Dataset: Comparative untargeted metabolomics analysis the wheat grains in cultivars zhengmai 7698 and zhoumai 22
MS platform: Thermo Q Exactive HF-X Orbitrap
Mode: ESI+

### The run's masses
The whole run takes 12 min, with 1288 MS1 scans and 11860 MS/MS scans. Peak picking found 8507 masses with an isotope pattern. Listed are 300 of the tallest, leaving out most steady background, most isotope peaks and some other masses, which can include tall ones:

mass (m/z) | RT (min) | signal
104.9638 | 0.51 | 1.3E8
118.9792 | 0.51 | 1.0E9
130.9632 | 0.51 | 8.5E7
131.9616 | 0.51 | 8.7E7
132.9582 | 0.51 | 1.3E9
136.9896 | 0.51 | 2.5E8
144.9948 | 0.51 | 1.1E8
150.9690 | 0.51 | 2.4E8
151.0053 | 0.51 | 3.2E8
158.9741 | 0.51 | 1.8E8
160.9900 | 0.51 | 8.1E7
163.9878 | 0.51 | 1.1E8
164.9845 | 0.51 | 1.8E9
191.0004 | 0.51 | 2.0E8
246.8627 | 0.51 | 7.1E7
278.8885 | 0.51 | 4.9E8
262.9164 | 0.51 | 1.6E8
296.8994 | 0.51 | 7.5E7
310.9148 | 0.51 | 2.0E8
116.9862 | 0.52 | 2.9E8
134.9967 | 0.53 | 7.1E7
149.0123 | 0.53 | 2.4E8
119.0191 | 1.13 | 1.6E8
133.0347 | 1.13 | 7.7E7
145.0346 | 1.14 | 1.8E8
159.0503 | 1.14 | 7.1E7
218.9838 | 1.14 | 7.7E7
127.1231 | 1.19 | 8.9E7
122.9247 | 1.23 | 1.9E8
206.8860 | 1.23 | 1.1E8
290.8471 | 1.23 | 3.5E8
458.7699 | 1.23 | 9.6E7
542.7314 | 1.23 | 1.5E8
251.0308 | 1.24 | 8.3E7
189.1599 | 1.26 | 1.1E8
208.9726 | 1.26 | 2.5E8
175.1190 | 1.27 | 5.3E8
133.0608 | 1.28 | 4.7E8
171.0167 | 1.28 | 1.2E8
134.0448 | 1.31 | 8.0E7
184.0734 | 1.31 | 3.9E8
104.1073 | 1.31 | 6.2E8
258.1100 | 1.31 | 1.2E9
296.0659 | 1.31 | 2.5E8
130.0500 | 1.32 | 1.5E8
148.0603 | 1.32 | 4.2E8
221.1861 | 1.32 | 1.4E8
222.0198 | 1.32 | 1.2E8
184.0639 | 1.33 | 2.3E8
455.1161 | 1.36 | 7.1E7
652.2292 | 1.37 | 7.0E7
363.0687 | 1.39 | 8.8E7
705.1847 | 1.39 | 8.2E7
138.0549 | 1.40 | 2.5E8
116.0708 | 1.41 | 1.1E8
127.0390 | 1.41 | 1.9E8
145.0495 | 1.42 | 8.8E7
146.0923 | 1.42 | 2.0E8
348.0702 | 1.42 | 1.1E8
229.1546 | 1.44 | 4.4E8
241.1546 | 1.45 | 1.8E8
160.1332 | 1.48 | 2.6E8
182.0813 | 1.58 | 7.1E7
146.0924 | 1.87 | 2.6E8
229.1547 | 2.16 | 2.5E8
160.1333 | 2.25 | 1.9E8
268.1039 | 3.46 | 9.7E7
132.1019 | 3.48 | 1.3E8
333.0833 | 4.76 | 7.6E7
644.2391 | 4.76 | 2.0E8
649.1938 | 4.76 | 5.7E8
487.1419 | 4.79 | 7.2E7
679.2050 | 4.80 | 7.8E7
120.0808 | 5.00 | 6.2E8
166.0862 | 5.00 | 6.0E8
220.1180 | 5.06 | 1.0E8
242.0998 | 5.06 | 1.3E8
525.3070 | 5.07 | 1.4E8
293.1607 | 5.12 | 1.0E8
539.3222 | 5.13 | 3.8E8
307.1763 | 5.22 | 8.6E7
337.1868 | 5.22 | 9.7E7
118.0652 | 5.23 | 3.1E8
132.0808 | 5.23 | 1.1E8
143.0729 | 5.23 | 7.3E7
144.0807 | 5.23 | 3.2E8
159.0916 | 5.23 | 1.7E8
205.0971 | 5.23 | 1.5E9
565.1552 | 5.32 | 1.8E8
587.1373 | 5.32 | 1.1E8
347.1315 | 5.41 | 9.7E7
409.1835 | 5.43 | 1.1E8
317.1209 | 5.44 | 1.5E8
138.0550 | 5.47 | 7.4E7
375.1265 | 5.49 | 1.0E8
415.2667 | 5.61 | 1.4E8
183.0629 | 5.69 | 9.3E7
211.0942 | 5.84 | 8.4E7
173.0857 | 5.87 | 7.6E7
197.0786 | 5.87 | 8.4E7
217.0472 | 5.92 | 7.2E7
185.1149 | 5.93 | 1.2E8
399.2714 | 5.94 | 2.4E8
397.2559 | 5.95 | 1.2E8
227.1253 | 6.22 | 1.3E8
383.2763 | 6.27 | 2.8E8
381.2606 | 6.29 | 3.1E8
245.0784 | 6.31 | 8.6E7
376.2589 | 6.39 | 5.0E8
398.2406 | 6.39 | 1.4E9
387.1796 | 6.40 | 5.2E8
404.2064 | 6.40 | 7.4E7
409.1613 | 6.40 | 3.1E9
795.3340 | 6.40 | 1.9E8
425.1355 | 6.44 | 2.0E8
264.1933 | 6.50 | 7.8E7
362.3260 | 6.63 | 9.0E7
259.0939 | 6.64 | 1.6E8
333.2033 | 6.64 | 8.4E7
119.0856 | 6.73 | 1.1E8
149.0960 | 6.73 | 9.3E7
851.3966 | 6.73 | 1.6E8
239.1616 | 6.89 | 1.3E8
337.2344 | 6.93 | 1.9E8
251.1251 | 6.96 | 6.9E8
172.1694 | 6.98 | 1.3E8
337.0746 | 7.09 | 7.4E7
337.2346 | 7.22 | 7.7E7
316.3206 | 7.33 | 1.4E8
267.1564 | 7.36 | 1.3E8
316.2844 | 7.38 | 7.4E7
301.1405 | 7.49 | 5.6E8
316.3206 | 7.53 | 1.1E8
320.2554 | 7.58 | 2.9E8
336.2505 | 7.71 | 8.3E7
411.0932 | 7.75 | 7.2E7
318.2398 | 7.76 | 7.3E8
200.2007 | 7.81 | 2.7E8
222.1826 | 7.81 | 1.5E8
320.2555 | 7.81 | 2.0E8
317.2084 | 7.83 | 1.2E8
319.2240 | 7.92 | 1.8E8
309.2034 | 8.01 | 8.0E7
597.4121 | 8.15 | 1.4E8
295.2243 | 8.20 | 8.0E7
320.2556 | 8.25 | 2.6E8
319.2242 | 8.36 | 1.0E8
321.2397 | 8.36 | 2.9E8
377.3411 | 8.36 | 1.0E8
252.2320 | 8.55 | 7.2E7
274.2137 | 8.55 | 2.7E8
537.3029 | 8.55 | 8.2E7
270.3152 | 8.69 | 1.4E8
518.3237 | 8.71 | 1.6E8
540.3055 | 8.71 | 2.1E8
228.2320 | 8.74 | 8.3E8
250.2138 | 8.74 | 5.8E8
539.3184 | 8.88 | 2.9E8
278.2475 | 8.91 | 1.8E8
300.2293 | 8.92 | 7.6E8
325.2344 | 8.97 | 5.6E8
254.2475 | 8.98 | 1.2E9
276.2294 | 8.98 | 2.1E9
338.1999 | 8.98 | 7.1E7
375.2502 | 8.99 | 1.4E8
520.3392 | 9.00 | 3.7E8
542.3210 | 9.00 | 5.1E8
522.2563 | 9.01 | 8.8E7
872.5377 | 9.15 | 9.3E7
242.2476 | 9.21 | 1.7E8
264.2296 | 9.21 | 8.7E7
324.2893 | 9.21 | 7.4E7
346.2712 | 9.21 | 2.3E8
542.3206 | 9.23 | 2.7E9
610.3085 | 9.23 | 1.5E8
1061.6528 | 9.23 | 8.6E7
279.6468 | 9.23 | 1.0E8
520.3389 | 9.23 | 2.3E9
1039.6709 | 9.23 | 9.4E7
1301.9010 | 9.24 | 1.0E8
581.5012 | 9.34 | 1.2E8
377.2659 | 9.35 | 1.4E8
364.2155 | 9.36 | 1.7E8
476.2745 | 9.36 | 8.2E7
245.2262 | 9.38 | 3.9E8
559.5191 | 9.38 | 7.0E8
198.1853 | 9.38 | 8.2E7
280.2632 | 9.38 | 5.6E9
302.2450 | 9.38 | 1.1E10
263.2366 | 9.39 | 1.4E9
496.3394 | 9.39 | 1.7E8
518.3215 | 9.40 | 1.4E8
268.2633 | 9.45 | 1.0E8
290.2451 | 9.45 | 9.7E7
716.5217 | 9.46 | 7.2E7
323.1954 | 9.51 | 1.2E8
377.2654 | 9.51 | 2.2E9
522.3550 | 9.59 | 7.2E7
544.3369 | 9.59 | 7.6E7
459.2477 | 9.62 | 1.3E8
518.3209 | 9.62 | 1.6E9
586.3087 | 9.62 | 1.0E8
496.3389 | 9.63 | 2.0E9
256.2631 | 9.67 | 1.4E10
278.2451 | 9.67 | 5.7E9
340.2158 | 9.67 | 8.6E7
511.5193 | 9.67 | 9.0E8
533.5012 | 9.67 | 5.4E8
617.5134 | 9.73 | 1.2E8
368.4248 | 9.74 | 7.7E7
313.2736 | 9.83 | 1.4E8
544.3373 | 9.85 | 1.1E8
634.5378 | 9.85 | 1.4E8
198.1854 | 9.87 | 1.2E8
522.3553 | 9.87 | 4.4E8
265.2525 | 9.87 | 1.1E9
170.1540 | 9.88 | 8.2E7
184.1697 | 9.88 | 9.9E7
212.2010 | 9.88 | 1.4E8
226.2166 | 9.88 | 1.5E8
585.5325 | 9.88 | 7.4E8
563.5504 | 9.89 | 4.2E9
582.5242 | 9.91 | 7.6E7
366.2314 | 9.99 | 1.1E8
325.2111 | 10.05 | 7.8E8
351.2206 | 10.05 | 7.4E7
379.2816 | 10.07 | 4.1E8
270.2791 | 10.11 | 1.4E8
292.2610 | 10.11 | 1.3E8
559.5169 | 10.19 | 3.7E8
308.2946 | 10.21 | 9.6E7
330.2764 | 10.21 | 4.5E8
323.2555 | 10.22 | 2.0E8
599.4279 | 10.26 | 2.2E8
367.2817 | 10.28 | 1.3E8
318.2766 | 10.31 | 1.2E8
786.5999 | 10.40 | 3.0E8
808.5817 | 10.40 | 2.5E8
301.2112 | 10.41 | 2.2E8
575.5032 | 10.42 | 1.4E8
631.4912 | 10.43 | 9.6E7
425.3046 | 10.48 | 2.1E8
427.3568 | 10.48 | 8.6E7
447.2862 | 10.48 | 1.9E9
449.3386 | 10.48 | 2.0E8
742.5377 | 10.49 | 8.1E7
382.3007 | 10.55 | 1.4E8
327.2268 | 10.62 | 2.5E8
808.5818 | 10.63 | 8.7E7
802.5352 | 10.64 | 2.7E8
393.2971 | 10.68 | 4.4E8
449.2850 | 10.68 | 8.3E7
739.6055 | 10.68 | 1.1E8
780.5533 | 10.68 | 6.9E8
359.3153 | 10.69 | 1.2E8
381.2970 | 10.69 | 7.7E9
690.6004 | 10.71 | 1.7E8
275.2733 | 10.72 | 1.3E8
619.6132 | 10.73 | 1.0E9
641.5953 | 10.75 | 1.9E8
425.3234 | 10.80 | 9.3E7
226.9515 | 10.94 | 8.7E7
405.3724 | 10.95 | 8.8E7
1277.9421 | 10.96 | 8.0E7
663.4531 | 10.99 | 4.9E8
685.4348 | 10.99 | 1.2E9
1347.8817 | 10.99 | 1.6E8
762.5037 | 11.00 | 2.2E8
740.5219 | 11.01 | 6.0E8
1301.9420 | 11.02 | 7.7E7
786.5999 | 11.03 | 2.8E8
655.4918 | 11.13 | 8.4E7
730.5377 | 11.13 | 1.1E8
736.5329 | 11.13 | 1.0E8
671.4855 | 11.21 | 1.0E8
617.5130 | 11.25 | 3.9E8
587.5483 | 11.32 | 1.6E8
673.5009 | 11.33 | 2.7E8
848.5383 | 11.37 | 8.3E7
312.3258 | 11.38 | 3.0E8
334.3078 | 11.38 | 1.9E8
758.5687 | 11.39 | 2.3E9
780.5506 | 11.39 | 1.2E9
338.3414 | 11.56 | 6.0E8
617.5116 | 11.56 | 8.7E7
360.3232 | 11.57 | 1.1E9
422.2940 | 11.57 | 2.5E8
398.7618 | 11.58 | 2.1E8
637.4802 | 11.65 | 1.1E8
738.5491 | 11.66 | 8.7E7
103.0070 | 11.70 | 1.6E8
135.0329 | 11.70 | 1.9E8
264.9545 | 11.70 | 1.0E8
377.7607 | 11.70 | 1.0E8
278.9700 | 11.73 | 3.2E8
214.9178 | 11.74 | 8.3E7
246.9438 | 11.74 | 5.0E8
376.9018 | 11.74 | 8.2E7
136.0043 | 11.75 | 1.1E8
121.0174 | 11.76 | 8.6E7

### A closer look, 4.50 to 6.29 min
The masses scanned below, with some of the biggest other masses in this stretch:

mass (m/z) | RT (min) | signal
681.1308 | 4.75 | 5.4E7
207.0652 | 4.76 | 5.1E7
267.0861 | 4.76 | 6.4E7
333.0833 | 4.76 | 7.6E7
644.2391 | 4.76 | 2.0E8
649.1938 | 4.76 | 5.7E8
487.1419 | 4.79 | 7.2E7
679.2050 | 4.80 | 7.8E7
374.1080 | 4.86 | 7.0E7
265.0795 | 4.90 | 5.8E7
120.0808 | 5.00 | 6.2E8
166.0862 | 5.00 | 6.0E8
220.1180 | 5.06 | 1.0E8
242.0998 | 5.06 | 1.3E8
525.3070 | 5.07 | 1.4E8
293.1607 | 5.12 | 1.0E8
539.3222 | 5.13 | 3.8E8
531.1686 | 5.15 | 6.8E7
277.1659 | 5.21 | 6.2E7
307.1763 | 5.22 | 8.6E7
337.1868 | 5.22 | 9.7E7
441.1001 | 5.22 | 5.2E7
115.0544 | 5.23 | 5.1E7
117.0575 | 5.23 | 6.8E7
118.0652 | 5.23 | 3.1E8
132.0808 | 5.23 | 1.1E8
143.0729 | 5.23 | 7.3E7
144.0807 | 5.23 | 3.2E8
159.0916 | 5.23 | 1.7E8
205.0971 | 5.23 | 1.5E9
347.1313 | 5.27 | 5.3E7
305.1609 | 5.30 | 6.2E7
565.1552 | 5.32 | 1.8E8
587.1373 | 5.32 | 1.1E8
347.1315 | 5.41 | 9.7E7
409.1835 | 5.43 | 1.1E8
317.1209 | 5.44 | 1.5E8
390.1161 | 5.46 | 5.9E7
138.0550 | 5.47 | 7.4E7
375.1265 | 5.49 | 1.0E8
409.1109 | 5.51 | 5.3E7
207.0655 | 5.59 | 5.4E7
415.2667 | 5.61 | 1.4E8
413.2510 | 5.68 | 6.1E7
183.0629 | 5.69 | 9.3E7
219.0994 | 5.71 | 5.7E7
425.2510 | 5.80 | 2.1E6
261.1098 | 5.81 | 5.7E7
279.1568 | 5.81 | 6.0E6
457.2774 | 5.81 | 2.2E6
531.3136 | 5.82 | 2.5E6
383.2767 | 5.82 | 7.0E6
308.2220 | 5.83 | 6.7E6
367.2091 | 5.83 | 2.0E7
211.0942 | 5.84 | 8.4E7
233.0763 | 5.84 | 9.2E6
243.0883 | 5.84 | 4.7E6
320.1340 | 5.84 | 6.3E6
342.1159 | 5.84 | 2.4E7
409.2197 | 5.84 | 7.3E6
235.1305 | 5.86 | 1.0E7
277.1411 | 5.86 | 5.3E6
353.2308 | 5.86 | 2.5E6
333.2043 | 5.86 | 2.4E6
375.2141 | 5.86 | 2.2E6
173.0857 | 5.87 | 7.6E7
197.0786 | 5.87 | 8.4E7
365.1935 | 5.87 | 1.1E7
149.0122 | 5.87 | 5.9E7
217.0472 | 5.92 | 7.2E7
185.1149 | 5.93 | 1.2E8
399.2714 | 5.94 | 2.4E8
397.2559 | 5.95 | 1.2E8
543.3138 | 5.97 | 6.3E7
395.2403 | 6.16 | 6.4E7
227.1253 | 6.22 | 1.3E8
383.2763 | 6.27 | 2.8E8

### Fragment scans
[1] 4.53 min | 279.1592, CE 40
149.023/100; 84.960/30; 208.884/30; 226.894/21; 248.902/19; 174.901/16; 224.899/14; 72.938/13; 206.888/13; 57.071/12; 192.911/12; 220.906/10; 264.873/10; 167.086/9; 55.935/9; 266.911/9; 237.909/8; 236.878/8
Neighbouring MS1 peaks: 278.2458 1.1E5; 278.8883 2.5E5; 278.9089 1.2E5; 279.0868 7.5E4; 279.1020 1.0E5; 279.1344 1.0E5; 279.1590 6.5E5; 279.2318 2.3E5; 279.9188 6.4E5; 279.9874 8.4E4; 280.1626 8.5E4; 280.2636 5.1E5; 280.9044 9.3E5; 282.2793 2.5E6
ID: The ion is C16H23O4+. Some main peaks are unassigned, so the spectrum may be mixed. The spectrum may be mixed.

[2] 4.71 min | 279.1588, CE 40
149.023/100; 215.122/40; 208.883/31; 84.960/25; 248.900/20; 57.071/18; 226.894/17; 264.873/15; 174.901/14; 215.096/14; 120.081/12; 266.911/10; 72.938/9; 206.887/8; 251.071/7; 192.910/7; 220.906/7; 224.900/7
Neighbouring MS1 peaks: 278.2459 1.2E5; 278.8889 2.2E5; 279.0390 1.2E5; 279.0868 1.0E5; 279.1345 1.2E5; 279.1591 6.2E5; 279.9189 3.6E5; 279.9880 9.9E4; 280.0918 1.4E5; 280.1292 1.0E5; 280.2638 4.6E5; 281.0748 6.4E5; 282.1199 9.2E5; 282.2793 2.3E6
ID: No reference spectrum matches. No formula scored well. Low-mass fragments fit 120.081 C8H10N+, 57.071 C4H9+.

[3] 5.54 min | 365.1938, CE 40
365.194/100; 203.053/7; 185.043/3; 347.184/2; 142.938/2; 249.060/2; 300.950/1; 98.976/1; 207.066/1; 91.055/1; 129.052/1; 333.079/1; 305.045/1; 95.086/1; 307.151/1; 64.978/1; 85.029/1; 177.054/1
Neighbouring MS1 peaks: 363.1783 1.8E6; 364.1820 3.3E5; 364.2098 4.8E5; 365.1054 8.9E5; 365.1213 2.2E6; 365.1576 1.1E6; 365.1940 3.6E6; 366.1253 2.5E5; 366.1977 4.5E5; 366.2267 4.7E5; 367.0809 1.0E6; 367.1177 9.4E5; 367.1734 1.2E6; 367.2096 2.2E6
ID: Best ion formula, uncertain: C18H30NaO6+. The spectrum may be mixed.
Peak assignments: m/z 85.029 C4H5O2+; m/z 91.055 C7H7+; m/z 95.086 C7H11+; m/z 129.052 C4H10NaO3+; m/z 177.054 C10H9O3+; m/z 185.043 C6H10NaO5+; m/z 203.053 C6H12NaO6+; m/z 307.151 C15H24NaO5+; m/z 347.184 C18H28NaO5+; m/z 365.194 precursor

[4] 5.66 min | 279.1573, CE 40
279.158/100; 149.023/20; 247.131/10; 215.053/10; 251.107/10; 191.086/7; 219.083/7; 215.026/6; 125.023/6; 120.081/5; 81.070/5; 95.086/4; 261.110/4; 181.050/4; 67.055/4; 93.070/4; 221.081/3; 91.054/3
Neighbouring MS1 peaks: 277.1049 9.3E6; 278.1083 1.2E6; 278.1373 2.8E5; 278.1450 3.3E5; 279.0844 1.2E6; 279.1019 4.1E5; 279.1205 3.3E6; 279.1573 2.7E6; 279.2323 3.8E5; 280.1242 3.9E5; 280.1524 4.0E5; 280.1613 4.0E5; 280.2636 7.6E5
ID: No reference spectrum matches. No formula scored well. Neutral losses: CH4O to 247.131. Low-mass fragments fit 120.081 C8H10N+, 95.086 C7H11+, 93.070 C7H9+, 91.054 C7H7+, 81.070 C6H9+, 67.055 C5H7+. The spectrum may be mixed.

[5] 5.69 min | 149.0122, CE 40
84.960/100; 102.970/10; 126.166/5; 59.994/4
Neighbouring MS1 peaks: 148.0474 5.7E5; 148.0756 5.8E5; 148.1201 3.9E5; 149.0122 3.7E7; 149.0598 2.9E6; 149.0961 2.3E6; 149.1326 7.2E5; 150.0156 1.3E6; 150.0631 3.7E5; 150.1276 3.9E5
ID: Reads as inorganic or metal-containing ion.

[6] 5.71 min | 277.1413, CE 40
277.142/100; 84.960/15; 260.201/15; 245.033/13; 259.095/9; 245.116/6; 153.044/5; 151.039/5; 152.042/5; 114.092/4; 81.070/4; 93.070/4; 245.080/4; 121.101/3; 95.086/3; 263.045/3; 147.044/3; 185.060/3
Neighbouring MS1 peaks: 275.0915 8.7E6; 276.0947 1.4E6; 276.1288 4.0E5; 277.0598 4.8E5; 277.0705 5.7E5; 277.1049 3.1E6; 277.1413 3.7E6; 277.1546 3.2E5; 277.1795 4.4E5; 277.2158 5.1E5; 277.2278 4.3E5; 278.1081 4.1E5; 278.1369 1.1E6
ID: The ion is C14H22NaO4+. This scan alone may not settle the call. The spectrum may be mixed.

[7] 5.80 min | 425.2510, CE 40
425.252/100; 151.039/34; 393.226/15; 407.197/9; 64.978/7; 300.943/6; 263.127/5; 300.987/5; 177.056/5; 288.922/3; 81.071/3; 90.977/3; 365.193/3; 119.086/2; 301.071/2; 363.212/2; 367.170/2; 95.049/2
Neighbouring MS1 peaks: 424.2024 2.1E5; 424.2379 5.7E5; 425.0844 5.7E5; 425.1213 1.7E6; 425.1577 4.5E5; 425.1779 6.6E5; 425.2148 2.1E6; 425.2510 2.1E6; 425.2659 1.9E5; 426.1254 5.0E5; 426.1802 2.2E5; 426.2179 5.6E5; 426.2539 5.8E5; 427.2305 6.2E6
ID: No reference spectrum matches. No formula scored well. Neutral losses: CH4O to 393.226. Low-mass fragments fit 119.086 C9H11+, 95.049 C6H7O+, 81.071 C6H9+. The spectrum may be mixed.

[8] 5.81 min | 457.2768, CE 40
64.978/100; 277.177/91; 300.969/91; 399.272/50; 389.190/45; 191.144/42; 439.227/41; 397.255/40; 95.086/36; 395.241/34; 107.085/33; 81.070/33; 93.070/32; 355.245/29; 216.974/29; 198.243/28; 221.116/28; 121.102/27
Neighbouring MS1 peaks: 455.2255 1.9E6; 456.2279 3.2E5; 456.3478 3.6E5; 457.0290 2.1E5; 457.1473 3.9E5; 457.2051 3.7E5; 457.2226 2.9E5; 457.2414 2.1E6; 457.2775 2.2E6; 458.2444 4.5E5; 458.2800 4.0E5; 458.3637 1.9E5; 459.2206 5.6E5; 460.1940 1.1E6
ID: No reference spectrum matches. No formula scored well. Neutral losses: C2H4O2 to 397.255. Low-mass fragments fit 121.102 C9H13+, 107.085 C8H11+, 95.086 C7H11+, 93.070 C7H9+, 81.070 C6H9+. The spectrum may be mixed.

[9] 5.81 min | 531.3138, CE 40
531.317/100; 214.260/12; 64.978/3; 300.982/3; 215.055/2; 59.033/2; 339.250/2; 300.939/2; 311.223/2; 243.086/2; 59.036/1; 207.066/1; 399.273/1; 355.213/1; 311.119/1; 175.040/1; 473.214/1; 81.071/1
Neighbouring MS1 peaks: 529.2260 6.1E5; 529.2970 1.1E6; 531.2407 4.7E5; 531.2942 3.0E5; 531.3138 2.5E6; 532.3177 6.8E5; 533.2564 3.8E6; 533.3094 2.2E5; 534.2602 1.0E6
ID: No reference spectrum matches. No formula scored well. Neutral losses: C5H8O4 to 399.273. Low-mass fragments fit 81.071 C6H9+.

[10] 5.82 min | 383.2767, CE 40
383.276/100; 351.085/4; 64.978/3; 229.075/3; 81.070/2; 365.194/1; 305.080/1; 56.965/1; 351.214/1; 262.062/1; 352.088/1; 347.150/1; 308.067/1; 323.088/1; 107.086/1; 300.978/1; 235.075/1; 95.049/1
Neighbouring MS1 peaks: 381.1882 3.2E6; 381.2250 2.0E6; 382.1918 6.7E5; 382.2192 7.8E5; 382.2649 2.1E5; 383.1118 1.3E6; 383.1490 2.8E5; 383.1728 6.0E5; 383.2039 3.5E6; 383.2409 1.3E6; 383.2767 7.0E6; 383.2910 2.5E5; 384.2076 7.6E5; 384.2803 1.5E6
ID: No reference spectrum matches. No formula scored well. Low-mass fragments fit 107.086 C8H11+, 81.070 C6H9+. The spectrum may be mixed.

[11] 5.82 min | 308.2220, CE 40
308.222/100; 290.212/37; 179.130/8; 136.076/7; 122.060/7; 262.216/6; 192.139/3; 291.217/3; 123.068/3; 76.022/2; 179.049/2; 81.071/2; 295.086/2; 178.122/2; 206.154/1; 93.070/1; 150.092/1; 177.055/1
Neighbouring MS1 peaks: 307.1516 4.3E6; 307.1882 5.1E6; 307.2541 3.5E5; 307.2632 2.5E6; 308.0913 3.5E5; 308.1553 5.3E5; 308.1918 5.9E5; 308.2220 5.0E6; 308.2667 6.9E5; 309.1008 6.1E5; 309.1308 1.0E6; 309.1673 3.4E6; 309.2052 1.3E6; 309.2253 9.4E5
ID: C18H30NO3+; most likely C18H29NO3 as [M+H]+. No structure assigned. Likely class: Pyridines and derivatives.
Possible structures for C18H29NO3 [M+H]+ (probability): 1-hydroxy-12-(5-hydroxy-6-methylpyridin-2-yl)dodecan-6-one, Cc1nc(CCCCCCC(=O)CCCCCO)ccc1O 7%; CCCCCc1nc(CCCCCCCC(=O)O)ccc1O (in silico) 6%; other 87%
Peak assignments: m/z 81.071 C6H9+; m/z 122.060 C7H8NO+; m/z 136.076 C8H10NO+; m/z 179.130 C11H17NO+•; m/z 192.139 C12H18NO+; m/z 206.154 C13H20NO+; m/z 262.216 C17H28NO+; m/z 290.212 C18H28NO2+; m/z 308.222 precursor

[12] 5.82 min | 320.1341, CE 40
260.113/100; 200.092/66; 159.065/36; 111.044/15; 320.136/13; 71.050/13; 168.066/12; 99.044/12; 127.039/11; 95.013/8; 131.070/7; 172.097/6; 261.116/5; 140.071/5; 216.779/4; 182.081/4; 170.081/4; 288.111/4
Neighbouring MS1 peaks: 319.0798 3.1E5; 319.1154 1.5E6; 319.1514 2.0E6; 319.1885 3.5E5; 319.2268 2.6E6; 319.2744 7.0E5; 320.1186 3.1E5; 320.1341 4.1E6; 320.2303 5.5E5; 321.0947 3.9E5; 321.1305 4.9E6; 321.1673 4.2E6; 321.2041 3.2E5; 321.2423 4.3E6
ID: The ion is C13H22NO8+.
Peak assignments: m/z 71.050 C4H7O+; m/z 95.013 C5H3O2+; m/z 99.044 C5H7O2+; m/z 111.044 C6H7O2+; m/z 127.039 C6H7O3+; m/z 131.070 C6H11O3+; m/z 140.071 C7H10NO2+; m/z 159.065 C7H11O4+; m/z 168.066 C8H10NO3+; m/z 170.081 C8H12NO3+; m/z 172.097 C8H14NO3+; m/z 182.081 C9H12NO3+; m/z 200.092 C9H14NO4+; m/z 260.113 C11H18NO6+; m/z 320.136 precursor

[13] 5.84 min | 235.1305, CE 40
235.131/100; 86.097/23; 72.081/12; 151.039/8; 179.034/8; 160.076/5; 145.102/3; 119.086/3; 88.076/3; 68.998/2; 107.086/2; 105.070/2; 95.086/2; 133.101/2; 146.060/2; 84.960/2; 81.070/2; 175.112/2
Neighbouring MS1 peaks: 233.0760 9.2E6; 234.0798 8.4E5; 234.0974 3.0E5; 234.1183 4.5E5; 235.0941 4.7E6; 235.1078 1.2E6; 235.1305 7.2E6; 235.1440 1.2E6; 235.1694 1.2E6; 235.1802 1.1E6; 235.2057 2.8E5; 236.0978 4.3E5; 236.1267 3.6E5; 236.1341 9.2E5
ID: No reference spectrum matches. No formula scored well. Low-mass fragments fit 107.086 C8H11+, 95.086 C7H11+, 88.076 C4H10NO+, 86.097 C5H12N+, 81.070 C6H9+, 72.081 C4H10N+. The spectrum may be mixed.

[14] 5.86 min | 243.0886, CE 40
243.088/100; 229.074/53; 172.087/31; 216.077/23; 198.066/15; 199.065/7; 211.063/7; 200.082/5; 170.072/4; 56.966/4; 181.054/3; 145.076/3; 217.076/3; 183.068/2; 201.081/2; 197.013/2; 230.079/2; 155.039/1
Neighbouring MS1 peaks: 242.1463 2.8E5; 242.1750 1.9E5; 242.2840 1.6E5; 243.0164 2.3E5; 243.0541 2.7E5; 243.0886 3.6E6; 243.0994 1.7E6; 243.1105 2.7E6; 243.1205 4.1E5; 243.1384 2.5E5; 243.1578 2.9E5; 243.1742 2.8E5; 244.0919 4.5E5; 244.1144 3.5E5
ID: The ion is C12H11N4O2+. This scan alone may not settle the call. The spectrum may be mixed.
Peak assignments: m/z 145.076 C9H9N2+; m/z 170.072 C10H8N3+; m/z 172.087 C10H10N3+; m/z 198.066 C11H8N3O+; m/z 200.082 C11H10N3O+; m/z 216.077 C11H10N3O2+; m/z 243.088 precursor

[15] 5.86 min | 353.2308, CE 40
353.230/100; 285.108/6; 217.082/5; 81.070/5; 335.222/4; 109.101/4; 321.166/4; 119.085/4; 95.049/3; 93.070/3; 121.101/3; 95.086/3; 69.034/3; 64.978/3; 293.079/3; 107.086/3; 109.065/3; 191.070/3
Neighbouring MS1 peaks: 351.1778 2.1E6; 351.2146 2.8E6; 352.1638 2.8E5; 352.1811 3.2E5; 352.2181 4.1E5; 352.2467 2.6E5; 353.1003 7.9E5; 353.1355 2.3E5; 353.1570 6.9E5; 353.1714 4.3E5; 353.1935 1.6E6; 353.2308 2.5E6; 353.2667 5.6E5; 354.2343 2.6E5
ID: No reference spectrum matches. No formula scored well. Neutral losses: H2O to 335.222. Low-mass fragments fit 121.101 C9H13+, 119.085 C9H11+, 109.101 C8H13+, 107.086 C8H11+, 95.086 C7H11+, 95.049 C6H7O+, 93.070 C7H9+, 81.070 C6H9+, 69.034 C4H5O+. The spectrum may be mixed.

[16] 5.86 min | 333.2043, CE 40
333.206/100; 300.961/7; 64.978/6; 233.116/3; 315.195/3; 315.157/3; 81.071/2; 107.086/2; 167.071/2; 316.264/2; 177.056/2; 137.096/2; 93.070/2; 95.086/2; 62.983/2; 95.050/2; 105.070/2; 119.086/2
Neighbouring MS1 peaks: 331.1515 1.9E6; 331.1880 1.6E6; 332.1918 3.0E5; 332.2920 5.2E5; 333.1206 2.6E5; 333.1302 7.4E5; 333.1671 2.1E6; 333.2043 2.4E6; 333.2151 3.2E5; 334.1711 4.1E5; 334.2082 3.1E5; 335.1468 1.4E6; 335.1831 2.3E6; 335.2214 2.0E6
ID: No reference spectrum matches. No formula scored well. Neutral losses: H2O to 315.195. Low-mass fragments fit 119.086 C9H11+, 107.086 C8H11+, 105.070 C8H9+, 95.086 C7H11+, 95.050 C6H7O+, 93.070 C7H9+, 81.071 C6H9+. The spectrum may be mixed.

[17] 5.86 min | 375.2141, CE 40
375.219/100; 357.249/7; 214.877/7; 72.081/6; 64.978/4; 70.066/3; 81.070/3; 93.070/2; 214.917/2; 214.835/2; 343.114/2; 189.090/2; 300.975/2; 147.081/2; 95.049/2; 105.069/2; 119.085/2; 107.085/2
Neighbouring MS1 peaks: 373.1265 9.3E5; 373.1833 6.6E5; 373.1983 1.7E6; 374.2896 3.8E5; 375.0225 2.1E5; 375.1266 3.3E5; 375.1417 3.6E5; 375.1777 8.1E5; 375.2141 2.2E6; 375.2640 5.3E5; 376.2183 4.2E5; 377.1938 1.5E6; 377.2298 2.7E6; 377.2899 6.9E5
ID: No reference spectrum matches. No formula scored well. Low-mass fragments fit 119.085 C9H11+, 107.085 C8H11+, 105.069 C8H9+, 95.049 C6H7O+, 93.070 C7H9+, 81.070 C6H9+, 72.081 C4H10N+, 70.066 C4H8N+. The spectrum may be mixed.

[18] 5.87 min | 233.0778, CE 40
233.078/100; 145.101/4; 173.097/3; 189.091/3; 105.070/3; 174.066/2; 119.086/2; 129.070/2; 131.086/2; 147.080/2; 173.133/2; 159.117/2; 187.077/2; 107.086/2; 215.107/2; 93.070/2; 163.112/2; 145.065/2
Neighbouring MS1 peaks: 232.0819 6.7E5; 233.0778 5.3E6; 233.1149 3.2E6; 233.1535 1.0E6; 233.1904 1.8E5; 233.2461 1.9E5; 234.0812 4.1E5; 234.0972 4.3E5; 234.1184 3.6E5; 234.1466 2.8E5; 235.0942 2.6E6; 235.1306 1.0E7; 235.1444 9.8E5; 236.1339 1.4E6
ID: C11H14NaO4+; most likely C11H14O4 as [M+Na]+. No structure assigned.
Peak assignments: m/z 93.070 C7H9+; m/z 105.070 C8H9+; m/z 107.086 C8H11+; m/z 119.086 C9H11+; m/z 129.070 C10H9+; m/z 131.086 C10H11+; m/z 145.065 C10H9O+; m/z 147.080 C10H11O+; m/z 174.066 C9H11NaO2+•; m/z 233.078 precursor

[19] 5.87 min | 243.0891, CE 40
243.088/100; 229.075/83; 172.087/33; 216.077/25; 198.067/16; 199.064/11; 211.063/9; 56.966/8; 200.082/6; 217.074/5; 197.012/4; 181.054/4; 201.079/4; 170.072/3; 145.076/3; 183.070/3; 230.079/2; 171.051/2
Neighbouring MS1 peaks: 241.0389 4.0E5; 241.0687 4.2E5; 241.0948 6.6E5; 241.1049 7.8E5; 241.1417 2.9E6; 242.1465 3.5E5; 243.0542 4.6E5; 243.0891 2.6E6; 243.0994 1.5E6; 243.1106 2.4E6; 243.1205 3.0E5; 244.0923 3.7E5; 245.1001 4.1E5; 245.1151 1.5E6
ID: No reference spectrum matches. No formula scored well. Low-mass fragments fit 172.087 C10H10N3+. The spectrum may be mixed.

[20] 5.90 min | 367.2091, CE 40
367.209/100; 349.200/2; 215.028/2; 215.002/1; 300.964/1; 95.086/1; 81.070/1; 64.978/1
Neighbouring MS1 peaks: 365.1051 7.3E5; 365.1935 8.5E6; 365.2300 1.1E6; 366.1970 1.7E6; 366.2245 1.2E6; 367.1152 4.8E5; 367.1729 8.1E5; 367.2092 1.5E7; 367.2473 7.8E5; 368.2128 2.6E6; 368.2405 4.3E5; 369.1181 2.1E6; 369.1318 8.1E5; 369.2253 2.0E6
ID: Best ion formula, uncertain: C18H32NaO6+.

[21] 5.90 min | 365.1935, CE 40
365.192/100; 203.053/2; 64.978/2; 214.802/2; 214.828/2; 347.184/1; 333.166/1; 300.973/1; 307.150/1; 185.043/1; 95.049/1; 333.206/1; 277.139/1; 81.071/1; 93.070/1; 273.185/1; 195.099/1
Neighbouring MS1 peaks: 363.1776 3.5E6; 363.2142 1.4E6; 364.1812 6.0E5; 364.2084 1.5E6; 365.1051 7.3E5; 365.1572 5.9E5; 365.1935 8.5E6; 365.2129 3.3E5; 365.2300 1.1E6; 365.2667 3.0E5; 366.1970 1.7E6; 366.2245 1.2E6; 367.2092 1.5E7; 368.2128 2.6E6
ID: C18H30NaO6+; most likely C18H30O6 as [M+Na]+. No structure assigned.

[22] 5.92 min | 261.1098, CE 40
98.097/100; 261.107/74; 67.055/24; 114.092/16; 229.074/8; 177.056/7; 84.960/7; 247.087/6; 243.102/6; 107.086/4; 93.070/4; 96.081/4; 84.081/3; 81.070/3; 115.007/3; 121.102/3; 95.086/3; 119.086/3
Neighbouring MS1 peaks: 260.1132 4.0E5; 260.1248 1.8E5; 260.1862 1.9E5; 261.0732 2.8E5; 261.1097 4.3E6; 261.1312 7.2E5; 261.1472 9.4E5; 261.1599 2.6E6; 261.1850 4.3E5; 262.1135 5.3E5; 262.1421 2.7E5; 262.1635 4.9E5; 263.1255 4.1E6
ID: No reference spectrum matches. No formula scored well. Low-mass fragments fit 114.092 C6H12NO+, 98.097 C6H12N+, 67.055 C5H7+. The spectrum may be mixed.

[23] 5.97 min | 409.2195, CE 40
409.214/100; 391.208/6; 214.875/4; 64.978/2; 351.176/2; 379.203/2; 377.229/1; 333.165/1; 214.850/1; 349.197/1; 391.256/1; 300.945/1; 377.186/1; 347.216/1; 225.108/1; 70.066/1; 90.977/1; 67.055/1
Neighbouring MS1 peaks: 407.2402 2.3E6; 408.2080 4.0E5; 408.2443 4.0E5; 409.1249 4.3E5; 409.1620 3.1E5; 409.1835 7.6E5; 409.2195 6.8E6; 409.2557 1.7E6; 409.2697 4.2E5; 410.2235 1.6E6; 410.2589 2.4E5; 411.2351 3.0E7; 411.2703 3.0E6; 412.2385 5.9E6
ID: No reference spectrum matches. No formula scored well. Low-mass fragments fit 70.066 C4H8N+, 67.055 C5H7+.

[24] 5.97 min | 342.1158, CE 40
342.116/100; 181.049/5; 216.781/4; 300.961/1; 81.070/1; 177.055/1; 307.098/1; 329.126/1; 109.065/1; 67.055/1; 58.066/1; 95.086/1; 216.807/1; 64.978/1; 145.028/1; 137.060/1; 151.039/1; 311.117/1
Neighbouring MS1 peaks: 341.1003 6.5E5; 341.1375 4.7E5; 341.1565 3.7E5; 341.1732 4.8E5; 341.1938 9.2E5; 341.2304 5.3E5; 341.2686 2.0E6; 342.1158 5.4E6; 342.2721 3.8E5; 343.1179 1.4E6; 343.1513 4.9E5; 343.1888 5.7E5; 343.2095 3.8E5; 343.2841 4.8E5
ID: C13H21NNaO8+; most likely C13H21NO8 as [M+Na]+. No structure assigned. This ion alone may not settle the call.
Peak assignments: m/z 58.066 C3H8N+; m/z 67.055 C5H7+; m/z 81.070 C6H9+; m/z 95.086 C7H11+; m/z 109.065 C7H9O+; m/z 137.060 C8H9O2+; m/z 145.028 C9H5O2+; m/z 151.039 C8H7O3+; m/z 177.055 C10H9O3+; m/z 181.049 C9H9O4+; m/z 342.116 precursor

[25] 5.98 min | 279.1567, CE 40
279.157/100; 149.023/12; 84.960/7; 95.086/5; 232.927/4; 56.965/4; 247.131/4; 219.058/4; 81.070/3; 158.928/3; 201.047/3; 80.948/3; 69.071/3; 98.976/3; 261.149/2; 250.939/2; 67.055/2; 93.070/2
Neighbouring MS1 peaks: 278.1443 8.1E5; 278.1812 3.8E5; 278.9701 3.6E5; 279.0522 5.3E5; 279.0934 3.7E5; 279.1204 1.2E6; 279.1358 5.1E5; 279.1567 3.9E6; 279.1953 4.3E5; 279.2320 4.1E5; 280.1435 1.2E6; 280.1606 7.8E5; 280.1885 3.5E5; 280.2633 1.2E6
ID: Best ion formula, uncertain: C14H24NaO4+. This scan alone may not settle the call.

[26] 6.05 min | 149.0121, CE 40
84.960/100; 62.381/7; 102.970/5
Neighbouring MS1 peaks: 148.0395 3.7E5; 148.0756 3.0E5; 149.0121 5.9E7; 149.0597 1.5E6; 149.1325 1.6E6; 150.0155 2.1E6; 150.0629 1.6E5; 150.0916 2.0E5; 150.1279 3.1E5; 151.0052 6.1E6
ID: Reads as calcium adduct ion (CaC3H9O4+).

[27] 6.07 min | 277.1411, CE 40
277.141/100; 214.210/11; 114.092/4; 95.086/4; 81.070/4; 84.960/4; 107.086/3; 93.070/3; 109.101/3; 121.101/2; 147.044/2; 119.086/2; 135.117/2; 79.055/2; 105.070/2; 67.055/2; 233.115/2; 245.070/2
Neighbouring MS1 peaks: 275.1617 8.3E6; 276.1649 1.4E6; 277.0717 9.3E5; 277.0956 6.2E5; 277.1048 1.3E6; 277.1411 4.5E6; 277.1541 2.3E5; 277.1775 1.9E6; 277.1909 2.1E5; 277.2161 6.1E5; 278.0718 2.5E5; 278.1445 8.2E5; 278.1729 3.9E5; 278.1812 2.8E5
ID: C14H22NaO4+; most likely C14H22O4 as [M+Na]+. No structure assigned. This scan alone may not settle the call. The spectrum may be mixed.
Peak assignments: m/z 67.055 C5H7+; m/z 79.055 C6H7+; m/z 81.070 C6H9+; m/z 93.070 C7H9+; m/z 95.086 C7H11+; m/z 105.070 C8H9+; m/z 107.086 C8H11+; m/z 109.101 C8H13+; m/z 119.086 C9H11+; m/z 121.101 C9H13+; m/z 135.117 C10H15+; m/z 147.044 C9H7O2+; m/z 233.115 C12H18NaO3+; m/z 277.141 precursor

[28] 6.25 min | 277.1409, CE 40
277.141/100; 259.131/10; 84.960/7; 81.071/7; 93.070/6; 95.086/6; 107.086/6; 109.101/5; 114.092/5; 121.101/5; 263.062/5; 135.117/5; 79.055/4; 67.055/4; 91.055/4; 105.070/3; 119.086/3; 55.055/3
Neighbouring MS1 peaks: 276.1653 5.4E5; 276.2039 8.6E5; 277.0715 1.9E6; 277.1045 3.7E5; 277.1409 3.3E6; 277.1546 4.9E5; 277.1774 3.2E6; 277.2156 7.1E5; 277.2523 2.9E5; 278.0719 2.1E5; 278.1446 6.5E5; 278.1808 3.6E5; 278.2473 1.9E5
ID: C14H22NaO4+; most likely C14H22O4 as [M+Na]+. No structure assigned.
Peak assignments: m/z 55.055 C4H7+; m/z 67.055 C5H7+; m/z 79.055 C6H7+; m/z 81.071 C6H9+; m/z 91.055 C7H7+; m/z 93.070 C7H9+; m/z 95.086 C7H11+; m/z 105.070 C8H9+; m/z 107.086 C8H11+; m/z 109.101 C8H13+; m/z 119.086 C9H11+; m/z 121.101 C9H13+; m/z 135.117 C10H15+; m/z 259.131 C14H20NaO3+; m/z 277.141 precursor

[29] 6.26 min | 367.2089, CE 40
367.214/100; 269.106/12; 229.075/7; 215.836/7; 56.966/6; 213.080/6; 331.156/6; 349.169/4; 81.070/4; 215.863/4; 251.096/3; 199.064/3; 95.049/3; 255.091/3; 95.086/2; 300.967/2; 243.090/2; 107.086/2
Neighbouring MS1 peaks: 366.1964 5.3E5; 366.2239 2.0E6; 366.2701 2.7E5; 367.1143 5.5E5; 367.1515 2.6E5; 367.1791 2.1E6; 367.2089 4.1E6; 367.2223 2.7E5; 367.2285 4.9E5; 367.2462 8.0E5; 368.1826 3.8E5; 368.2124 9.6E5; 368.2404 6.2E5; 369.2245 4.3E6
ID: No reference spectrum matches. No formula scored well. Low-mass fragments fit 107.086 C8H11+, 95.086 C7H11+, 95.049 C6H7O+, 81.070 C6H9+. The spectrum may be mixed.

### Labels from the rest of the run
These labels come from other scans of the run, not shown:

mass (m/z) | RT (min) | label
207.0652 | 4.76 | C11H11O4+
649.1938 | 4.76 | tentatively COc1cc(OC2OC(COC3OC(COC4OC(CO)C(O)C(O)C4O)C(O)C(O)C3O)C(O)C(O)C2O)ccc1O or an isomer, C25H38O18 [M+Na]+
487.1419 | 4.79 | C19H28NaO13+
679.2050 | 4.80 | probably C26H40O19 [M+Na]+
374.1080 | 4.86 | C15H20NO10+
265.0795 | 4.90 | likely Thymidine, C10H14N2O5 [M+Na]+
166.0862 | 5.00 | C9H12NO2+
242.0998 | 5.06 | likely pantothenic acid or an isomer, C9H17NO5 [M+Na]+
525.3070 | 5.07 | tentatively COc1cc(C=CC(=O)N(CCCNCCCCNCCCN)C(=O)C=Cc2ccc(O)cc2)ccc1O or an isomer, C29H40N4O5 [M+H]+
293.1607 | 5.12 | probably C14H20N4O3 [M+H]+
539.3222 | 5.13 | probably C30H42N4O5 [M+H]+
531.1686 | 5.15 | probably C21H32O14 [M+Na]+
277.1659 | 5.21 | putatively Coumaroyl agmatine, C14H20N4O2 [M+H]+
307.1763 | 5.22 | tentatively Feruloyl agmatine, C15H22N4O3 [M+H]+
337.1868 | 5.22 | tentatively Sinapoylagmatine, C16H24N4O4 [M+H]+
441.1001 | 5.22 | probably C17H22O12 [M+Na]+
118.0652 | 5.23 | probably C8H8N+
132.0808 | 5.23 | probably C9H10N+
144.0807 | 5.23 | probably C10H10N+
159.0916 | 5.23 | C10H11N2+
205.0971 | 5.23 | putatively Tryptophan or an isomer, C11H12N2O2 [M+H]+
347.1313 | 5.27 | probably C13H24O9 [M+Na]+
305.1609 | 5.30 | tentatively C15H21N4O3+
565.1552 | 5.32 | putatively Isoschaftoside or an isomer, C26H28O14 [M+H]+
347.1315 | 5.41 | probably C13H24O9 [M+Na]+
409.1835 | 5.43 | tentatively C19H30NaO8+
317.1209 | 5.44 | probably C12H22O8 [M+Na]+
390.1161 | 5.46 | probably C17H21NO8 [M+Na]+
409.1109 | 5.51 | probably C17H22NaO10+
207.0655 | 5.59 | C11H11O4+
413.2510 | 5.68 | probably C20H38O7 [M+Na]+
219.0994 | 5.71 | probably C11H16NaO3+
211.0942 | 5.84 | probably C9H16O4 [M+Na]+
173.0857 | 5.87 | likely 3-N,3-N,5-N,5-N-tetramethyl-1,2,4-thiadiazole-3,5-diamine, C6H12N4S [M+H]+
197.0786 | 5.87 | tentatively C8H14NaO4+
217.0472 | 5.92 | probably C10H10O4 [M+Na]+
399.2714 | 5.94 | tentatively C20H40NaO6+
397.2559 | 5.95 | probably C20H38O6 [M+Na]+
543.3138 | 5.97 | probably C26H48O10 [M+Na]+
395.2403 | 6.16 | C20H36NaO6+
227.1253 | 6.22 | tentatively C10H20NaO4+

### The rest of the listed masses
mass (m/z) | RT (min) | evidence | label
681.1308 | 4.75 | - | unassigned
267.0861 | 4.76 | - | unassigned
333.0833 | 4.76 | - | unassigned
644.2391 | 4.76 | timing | probably [M+NH4]+ of the molecule that gives 649.1938 (C25H38O18)
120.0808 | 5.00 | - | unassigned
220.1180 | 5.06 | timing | probably [M+H]+ of the molecule that gives 242.0998 (likely pantothenic acid or an isomer)
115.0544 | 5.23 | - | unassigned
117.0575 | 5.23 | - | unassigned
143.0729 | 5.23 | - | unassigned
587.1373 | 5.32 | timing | probably [M+Na]+ of the molecule that gives 565.1552 (putatively Isoschaftoside or an isomer)
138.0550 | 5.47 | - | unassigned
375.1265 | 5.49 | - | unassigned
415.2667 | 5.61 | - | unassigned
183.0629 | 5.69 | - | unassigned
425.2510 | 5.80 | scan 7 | unassigned
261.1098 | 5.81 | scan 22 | unassigned
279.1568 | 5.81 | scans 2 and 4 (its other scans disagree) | unassigned
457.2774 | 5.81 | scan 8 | unassigned
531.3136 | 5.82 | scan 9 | unassigned
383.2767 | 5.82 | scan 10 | unassigned
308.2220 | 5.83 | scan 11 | probably C18H29NO3 [M+H]+
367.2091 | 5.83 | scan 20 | tentatively C18H32NaO6+
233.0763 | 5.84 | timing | probably [M+2Na-H]+ of the molecule that gives 211.0942 (C9H16O4)
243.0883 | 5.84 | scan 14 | probably C12H11N4O2+ (the spectrum may be mixed)
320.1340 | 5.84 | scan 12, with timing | probably [M+H]+ of the molecule that gives 342.1159 (C13H21NO8)
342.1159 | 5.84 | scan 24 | probably C13H21NO8 [M+Na]+
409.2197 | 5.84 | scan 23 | unassigned
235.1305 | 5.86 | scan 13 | unassigned
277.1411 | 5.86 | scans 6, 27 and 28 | probably C14H22O4 [M+Na]+ (the spectrum may be mixed)
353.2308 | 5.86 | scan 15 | unassigned
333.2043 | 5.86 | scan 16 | unassigned
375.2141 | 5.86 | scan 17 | unassigned
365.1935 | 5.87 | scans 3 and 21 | probably C18H30O6 [M+Na]+
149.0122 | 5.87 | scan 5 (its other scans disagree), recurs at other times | probably an inorganic or metal-containing ion (perhaps background, or a peak's tail)
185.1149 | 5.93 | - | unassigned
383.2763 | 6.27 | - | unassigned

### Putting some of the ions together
- At 4.76 min, 2 masses probably come from one molecule, tentatively COc1cc(OC2OC(COC3OC(COC4OC(CO)C(O)C(O)C4O)C(O)C(O)C3O)C(O)C(O)C2O)ccc1O or an isomer (C25H38O18): 649.1938 [M+Na]+ and 644.2391 [M+NH4]+.
- At 5.06 min, 2 masses probably come from one molecule, likely pantothenic acid or an isomer (C9H17NO5): 242.0998 [M+Na]+ and 220.1180 [M+H]+.
- At 5.32 min, 2 masses probably come from one molecule, putatively Isoschaftoside or an isomer (C26H28O14): 565.1552 [M+H]+ and 587.1373 [M+Na]+.
- At 5.84 min, 2 masses probably come from one molecule, C13H21NO8: 342.1159 [M+Na]+ and 320.1340 [M+H]+.
- At 5.84 min, 2 masses probably come from one molecule, C9H16O4: 211.0942 [M+Na]+ and 233.0763 [M+2Na-H]+.